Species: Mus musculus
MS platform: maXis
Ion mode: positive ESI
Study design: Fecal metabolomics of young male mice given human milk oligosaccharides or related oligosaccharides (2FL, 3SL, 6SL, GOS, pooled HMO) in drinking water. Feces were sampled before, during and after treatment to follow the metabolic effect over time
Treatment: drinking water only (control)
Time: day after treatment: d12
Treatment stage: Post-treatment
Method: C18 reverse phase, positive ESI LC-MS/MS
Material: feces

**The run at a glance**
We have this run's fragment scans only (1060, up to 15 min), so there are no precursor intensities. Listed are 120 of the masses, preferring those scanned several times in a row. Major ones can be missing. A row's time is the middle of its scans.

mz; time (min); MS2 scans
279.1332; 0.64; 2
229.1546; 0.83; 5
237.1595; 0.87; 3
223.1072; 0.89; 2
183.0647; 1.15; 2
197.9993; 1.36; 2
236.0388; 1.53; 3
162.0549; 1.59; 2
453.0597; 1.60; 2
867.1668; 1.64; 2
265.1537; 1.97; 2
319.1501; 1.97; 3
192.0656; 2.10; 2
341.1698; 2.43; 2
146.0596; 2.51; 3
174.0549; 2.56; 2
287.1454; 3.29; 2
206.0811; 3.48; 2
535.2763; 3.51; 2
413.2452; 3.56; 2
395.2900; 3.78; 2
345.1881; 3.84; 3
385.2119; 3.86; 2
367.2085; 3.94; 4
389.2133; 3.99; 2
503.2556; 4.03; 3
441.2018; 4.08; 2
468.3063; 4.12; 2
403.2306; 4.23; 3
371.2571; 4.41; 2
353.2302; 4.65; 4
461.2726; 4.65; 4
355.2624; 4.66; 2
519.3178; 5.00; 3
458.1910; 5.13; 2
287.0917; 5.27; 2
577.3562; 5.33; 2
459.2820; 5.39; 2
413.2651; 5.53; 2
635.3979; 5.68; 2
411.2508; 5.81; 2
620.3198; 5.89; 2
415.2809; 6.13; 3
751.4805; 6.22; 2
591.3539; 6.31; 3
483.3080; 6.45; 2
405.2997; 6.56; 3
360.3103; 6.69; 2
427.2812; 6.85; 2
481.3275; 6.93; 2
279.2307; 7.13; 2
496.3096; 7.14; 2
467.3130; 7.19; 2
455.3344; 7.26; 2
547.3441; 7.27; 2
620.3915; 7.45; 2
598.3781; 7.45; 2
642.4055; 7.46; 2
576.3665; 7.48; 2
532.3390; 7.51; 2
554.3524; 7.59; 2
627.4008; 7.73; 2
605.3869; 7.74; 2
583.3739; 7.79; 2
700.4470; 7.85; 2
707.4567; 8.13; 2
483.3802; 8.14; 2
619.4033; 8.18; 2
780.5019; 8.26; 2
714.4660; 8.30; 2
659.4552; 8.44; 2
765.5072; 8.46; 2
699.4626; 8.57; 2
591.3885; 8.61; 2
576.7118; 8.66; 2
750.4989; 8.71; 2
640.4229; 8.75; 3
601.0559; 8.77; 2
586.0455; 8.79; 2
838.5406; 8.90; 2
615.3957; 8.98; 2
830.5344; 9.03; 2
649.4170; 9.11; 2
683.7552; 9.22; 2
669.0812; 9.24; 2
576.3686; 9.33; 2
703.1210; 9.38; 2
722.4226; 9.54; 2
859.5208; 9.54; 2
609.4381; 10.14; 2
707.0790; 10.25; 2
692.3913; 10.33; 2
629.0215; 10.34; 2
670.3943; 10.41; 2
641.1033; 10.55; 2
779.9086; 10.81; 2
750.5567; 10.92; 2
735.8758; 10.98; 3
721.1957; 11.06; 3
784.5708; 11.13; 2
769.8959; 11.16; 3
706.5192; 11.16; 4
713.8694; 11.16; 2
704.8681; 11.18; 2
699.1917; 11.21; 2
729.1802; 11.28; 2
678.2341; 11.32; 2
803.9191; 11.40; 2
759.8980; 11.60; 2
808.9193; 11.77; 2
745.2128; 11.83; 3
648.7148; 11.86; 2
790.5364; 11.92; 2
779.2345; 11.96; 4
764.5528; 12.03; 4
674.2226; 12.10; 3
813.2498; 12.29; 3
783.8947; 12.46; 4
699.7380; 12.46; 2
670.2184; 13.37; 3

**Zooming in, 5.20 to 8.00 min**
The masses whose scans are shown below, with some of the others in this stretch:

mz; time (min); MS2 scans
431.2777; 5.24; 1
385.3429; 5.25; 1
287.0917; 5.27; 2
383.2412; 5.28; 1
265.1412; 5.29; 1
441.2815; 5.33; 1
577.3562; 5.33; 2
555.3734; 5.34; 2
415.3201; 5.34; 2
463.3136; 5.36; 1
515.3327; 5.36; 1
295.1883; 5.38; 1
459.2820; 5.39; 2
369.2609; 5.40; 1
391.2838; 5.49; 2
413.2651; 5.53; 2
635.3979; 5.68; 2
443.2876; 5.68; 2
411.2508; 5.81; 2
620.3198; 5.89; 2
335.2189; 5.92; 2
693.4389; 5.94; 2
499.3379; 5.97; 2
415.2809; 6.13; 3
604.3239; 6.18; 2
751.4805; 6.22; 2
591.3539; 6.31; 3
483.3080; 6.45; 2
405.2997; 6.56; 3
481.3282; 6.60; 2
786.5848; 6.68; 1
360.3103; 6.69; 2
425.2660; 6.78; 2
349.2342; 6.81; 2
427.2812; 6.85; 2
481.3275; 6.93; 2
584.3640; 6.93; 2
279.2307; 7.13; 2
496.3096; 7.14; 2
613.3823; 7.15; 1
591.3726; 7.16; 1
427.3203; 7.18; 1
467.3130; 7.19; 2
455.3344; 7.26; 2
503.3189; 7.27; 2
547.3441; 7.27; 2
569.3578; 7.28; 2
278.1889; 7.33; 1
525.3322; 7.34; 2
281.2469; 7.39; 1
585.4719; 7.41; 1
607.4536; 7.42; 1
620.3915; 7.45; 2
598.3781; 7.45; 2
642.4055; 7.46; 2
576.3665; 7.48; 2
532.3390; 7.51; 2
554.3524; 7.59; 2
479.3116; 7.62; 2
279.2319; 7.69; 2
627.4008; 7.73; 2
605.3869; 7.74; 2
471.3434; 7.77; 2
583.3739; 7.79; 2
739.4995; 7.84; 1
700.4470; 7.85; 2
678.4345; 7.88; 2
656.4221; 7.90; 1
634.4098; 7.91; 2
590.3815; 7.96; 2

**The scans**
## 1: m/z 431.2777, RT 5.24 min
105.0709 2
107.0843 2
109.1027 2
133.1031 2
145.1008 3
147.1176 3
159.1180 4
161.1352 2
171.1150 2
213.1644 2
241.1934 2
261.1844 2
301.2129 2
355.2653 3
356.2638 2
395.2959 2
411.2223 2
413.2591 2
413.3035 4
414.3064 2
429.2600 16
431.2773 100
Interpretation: Ion formula probably C24H40NaO5+.

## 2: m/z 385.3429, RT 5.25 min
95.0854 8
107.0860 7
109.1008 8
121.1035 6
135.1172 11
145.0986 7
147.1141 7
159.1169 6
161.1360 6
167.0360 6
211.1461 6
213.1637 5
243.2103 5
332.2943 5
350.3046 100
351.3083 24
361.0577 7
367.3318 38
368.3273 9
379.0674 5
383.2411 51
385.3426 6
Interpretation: Ion formula probably C22H45N2O3+.
Peak assignments:
- 95.0854 = C7H11+
- 107.0860 = C8H11+
- 109.1008 = C8H13+
- 135.1172 = C10H15+
- 159.1169 = C12H15+
- 332.2943 = C22H38NO+ loss of 2 H2O + NH3
- 350.3046 = C22H40NO2+ loss of H2O + NH3
- 367.3318 = C22H43N2O2+ loss of H2O
- 385.3426 = C22H45N2O3+ (precursor)

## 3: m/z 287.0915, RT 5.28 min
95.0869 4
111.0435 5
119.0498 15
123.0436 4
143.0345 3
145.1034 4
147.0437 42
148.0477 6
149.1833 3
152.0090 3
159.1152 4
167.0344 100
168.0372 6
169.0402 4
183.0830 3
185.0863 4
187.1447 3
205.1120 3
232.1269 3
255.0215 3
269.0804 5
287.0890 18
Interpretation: [M+H]+ of C16H14O5; best candidate, uncertain: Sakuranetin, COc1cc(O)c2c(c1)OC(c1ccc(O)cc1)CC2=O. Class: Flavonoids.
Peak assignments:
- 111.0435 = C6H7O2+
- 119.0498 = C8H7O+
- 147.0437 = C9H7O2+
- 167.0344 = C8H7O4+
- 269.0804 = C16H13O4+ loss of H2O
- 287.0890 = C16H15O5+ (precursor)
Candidates for C16H14O5 [M+H]+, with the chance of each:
- Sakuranetin, COc1cc(O)c2c(c1)OC(c1ccc(O)cc1)CC2=O 0.53
- other 0.47

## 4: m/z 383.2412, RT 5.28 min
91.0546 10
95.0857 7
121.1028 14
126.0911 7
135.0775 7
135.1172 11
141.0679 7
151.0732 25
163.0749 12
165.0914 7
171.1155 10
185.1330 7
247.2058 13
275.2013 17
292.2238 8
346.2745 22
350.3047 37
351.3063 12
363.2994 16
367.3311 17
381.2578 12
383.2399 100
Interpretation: By mass alone: 165.0914 C10H13O2+, 135.1172 C10H15+, 95.0857 C7H11+, 91.0546 C7H7+. Commonly read as 91.0546 (benzyl or tropylium), though other structures fit. Formula: undetermined. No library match.

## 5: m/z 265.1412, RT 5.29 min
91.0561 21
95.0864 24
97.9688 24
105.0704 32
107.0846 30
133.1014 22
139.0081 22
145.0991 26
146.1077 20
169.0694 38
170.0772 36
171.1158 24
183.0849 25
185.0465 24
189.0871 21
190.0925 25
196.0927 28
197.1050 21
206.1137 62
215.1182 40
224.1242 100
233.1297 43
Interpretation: By mass alone: 171.1158 C13H15+. Formula: undetermined. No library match.

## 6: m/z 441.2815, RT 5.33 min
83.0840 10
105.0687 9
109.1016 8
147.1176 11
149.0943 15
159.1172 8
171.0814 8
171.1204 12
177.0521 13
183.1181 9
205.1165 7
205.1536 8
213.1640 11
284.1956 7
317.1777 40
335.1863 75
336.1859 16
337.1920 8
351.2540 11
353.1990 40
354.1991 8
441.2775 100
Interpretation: By mass alone: 159.1172 C12H15+, 109.1016 C8H13+. Formula: undetermined. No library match.

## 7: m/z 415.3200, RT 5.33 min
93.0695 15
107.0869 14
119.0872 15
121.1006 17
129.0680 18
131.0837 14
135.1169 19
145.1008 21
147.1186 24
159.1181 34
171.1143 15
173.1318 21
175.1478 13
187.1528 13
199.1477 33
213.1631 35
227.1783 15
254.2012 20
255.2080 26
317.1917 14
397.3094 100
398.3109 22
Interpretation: The ion is C27H43O3+. This scan alone may not settle the call.

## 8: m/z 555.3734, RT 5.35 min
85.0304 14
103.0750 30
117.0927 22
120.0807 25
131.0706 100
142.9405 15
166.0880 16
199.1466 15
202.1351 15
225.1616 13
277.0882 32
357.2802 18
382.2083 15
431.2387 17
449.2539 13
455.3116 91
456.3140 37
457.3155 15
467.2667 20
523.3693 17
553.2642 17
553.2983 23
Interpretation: By mass alone: 131.0706 C6H11O3+, 120.0807 C8H10N+. Commonly read as 120.0807 (phenylalanine immonium), though other structures fit. Formula: undetermined. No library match.

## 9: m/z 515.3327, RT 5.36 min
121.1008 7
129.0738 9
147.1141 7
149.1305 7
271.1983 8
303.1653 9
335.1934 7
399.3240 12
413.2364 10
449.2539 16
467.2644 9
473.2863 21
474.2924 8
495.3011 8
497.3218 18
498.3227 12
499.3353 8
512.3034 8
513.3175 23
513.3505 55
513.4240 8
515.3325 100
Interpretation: Ion formula probably C26H47N2O8+. This scan alone may not settle the call.

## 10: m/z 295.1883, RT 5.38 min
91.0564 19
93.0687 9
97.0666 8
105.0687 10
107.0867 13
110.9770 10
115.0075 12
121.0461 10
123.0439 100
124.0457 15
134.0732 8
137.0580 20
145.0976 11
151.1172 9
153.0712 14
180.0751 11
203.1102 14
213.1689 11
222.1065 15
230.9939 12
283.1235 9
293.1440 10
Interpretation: Ion formula probably C17H27O4+. This scan alone may not settle the call. Some main peaks are unassigned, so the spectrum may be mixed.

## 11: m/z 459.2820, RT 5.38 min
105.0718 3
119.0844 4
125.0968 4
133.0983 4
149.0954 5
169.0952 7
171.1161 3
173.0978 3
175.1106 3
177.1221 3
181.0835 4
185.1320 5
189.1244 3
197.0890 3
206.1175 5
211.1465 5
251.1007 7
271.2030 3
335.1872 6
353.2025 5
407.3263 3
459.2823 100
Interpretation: Ion formula probably C24H40N2NaO5+. This ion alone may not settle the call.
Peak assignments:
- 119.0844 = C9H11+
- 125.0968 = C8H13O+
- 149.0954 = C10H13O+
- 169.0952 = C6H14N2NaO2+
- 171.1161 = C13H15+
- 175.1106 = C12H15O+
- 181.0835 = C8H14NaO3+
- 185.1320 = C14H17+
- 189.1244 = C11H18NaO+
- 197.0890 = C7H14N2NaO3+
- 206.1175 = C12H16NO2+
- 251.1007 = C10H16N2NaO4+
- 271.2030 = C17H28NaO+
- 459.2823 = C24H40N2NaO5+ (precursor)

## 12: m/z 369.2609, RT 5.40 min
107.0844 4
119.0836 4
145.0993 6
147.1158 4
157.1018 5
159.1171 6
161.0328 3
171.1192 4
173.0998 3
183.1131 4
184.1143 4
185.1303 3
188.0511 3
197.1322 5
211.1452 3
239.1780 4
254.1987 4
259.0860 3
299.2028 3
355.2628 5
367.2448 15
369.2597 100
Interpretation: By mass alone: 159.1171 C12H15+, 157.1018 C12H13+. Formula: undetermined. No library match.

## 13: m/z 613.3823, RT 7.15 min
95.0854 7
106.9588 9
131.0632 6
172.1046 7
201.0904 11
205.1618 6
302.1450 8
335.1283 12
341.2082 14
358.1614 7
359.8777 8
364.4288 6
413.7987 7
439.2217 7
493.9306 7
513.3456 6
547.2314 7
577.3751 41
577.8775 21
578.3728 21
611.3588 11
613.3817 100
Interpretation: By mass alone: 95.0854 C7H11+. Formula: undetermined. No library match.

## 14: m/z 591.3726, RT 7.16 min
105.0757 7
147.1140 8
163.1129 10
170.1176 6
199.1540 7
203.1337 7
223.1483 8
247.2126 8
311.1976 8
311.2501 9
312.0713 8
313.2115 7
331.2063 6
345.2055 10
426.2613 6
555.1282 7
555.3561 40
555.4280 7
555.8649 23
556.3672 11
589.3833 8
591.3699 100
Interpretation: By mass alone: 170.1176 C9H16NO2+. Formula: undetermined. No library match.

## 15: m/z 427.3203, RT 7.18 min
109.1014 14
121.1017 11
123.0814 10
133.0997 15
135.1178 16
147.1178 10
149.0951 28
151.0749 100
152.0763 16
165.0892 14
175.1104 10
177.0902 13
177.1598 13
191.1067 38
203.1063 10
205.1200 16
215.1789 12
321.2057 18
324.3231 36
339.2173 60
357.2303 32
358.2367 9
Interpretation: Ion formula probably C28H43O3+.

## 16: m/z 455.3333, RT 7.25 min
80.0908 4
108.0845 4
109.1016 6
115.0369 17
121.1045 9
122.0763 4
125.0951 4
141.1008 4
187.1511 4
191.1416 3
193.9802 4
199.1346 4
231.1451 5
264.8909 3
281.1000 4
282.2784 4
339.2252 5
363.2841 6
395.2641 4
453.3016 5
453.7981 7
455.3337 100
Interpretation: Ion formula probably C24H48NaO6+. This scan alone may not settle the call.

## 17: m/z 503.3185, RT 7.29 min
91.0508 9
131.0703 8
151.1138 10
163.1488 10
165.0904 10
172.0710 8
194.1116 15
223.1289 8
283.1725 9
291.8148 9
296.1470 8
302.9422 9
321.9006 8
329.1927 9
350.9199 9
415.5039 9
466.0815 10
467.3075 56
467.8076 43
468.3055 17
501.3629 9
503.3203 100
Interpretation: By mass alone: 172.0710 C6H10N3O3+, 131.0703 C6H11O3+. Formula: undetermined. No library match.

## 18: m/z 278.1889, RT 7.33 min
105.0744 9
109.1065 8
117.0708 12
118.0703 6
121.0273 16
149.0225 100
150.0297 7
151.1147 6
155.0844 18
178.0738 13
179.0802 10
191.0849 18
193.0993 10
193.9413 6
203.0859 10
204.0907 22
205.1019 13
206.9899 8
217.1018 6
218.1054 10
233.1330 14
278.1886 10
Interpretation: The ion is C20H24N+. This scan alone may not settle the call. Some main peaks are unassigned, so the spectrum may be mixed.

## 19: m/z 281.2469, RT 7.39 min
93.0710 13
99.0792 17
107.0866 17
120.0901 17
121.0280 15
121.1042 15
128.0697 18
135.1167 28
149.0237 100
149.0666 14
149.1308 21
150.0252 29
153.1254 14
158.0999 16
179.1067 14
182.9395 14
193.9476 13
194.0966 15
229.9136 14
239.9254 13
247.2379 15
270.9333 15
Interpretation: Ion formula probably C18H33O2+. Some main peaks are unassigned, so the spectrum may be mixed.

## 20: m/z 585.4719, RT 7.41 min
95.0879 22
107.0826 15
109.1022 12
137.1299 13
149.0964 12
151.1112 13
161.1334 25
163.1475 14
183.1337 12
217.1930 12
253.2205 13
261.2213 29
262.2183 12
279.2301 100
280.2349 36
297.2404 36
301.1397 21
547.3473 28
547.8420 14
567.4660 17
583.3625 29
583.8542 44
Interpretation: Ion formula probably C34H65O7+. This scan alone may not settle the call.

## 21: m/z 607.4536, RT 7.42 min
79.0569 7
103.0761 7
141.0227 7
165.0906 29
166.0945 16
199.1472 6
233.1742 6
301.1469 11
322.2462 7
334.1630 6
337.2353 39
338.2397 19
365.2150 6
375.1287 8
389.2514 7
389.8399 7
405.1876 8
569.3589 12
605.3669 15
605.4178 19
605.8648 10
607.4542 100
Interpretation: Ion formula probably C34H64NaO7+. This scan alone may not settle the call.

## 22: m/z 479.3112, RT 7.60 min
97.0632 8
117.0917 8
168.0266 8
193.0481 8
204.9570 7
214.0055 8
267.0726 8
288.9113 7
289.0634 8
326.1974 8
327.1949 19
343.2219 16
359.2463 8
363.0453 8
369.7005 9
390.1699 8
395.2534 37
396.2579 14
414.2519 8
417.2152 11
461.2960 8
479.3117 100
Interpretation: Ion formula probably C29H44NaO4+. This scan alone may not settle the call.

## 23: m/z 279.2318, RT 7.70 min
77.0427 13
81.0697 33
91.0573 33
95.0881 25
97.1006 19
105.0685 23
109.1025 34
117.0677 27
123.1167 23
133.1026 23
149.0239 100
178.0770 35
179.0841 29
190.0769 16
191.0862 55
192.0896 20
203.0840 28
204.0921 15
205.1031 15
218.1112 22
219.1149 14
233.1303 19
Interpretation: Ion formula probably C18H31O2+. Some main peaks are unassigned, so the spectrum may be mixed.

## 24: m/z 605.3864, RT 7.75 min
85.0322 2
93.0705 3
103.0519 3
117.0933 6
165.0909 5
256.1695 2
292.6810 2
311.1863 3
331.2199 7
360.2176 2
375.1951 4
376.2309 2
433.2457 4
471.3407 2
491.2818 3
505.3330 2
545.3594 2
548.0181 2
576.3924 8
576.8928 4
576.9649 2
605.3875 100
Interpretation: By mass alone: 93.0705 C7H9+. Formula: undetermined. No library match.

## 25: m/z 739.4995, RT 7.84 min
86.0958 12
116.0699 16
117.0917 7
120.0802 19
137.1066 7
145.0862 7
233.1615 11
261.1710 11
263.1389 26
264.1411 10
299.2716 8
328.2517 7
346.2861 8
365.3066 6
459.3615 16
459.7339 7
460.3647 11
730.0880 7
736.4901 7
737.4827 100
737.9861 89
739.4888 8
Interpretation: By mass alone: 145.0862 C7H13O3+, 137.1066 C8H13N2+, 120.0802 C8H10N+, 116.0699 C5H10NO2+, 86.0958 C5H12N+. Commonly read as 120.0802 (phenylalanine immonium), though other structures fit. Formula: undetermined. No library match.

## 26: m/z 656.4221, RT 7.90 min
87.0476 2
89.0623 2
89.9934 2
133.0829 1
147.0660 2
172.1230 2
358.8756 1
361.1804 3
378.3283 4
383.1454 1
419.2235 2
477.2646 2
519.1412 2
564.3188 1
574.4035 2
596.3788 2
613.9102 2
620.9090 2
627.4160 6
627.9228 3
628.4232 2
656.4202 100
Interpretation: Formula: undetermined. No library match.

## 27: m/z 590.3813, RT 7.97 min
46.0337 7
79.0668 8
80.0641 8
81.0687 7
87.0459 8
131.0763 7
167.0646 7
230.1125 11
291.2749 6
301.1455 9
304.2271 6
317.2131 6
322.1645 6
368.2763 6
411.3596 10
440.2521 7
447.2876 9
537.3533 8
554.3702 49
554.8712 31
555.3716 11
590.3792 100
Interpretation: Formula: undetermined. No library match.

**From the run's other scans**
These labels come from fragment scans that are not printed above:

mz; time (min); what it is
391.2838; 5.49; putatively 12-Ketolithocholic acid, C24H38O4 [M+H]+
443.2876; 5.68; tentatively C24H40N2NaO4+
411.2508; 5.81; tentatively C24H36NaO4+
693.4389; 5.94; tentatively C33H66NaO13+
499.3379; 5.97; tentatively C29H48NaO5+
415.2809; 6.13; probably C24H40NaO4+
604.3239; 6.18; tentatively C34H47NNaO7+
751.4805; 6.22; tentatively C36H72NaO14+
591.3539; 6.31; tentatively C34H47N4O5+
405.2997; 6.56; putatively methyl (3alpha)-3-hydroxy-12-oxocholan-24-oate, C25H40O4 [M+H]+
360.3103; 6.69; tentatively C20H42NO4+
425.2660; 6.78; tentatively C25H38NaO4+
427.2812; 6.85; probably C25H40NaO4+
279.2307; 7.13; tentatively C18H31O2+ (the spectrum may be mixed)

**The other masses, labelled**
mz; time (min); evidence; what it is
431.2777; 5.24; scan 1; tentatively C24H40NaO5+
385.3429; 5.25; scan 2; tentatively C22H45N2O3+
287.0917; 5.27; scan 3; tentatively Sakuranetin, C16H14O5 [M+H]+
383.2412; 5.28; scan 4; not assigned
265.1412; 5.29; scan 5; not assigned
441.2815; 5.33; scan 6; not assigned
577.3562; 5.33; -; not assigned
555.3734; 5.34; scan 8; not assigned
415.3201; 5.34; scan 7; probably C27H43O3+
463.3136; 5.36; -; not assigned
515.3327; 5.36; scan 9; tentatively C26H47N2O8+
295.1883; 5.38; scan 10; tentatively C17H27O4+ (the spectrum may be mixed)
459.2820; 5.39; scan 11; tentatively C24H40N2NaO5+
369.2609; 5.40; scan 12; not assigned
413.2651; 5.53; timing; probably [M+Na]+ of the molecule that gives 391.2838 (putatively 12-Ketolithocholic acid)
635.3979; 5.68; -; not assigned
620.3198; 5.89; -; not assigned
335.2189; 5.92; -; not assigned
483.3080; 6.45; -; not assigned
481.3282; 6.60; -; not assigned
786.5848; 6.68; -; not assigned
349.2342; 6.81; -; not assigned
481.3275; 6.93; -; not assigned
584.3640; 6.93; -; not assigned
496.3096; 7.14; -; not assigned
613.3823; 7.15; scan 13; not assigned
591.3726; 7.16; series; likely an ethoxylated polymer, one of a series with steps of C2H4O
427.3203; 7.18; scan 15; tentatively C28H43O3+
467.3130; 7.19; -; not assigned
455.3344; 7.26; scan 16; tentatively C24H48NaO6+
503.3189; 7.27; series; likely an ethoxylated polymer, one of a series with steps of C2H4O
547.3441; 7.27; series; likely an ethoxylated polymer, one of a series with steps of C2H4O
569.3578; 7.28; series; likely an ethoxylated polymer, one of a series with steps of C2H4O
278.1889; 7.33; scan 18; probably C20H24N+ (the spectrum may be mixed)
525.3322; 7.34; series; likely an ethoxylated polymer, one of a series with steps of C2H4O
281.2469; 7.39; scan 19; tentatively C18H33O2+ (the spectrum may be mixed)
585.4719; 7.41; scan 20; tentatively C34H65O7+
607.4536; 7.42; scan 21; tentatively C34H64NaO7+
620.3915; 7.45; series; likely an ethoxylated polymer, one of a series with steps of C2H4O
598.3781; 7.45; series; likely an ethoxylated polymer, one of a series with steps of C2H4O
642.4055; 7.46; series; likely an ethoxylated polymer, one of a series with steps of C2H4O
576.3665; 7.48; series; likely an ethoxylated polymer, one of a series with steps of C2H4O
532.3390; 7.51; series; likely an ethoxylated polymer, one of a series with steps of C2H4O
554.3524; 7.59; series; likely an ethoxylated polymer, one of a series with steps of C2H4O
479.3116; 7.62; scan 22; tentatively C29H44NaO4+
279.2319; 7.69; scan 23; tentatively C18H31O2+ (the spectrum may be mixed)
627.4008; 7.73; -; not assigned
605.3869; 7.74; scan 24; not assigned
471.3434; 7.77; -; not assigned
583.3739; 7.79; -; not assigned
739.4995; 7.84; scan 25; not assigned
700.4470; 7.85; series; likely an ethoxylated polymer, one of a series with steps of C2H4O
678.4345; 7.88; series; likely an ethoxylated polymer, one of a series with steps of C2H4O
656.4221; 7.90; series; likely an ethoxylated polymer, one of a series with steps of C2H4O
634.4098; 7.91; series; likely an ethoxylated polymer, one of a series with steps of C2H4O
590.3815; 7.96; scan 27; not assigned

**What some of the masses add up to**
- At 5.49 min, 2 masses probably come from one molecule, putatively 12-Ketolithocholic acid (C24H38O4): 391.2838 [M+H]+ and 413.2651 [M+Na]+.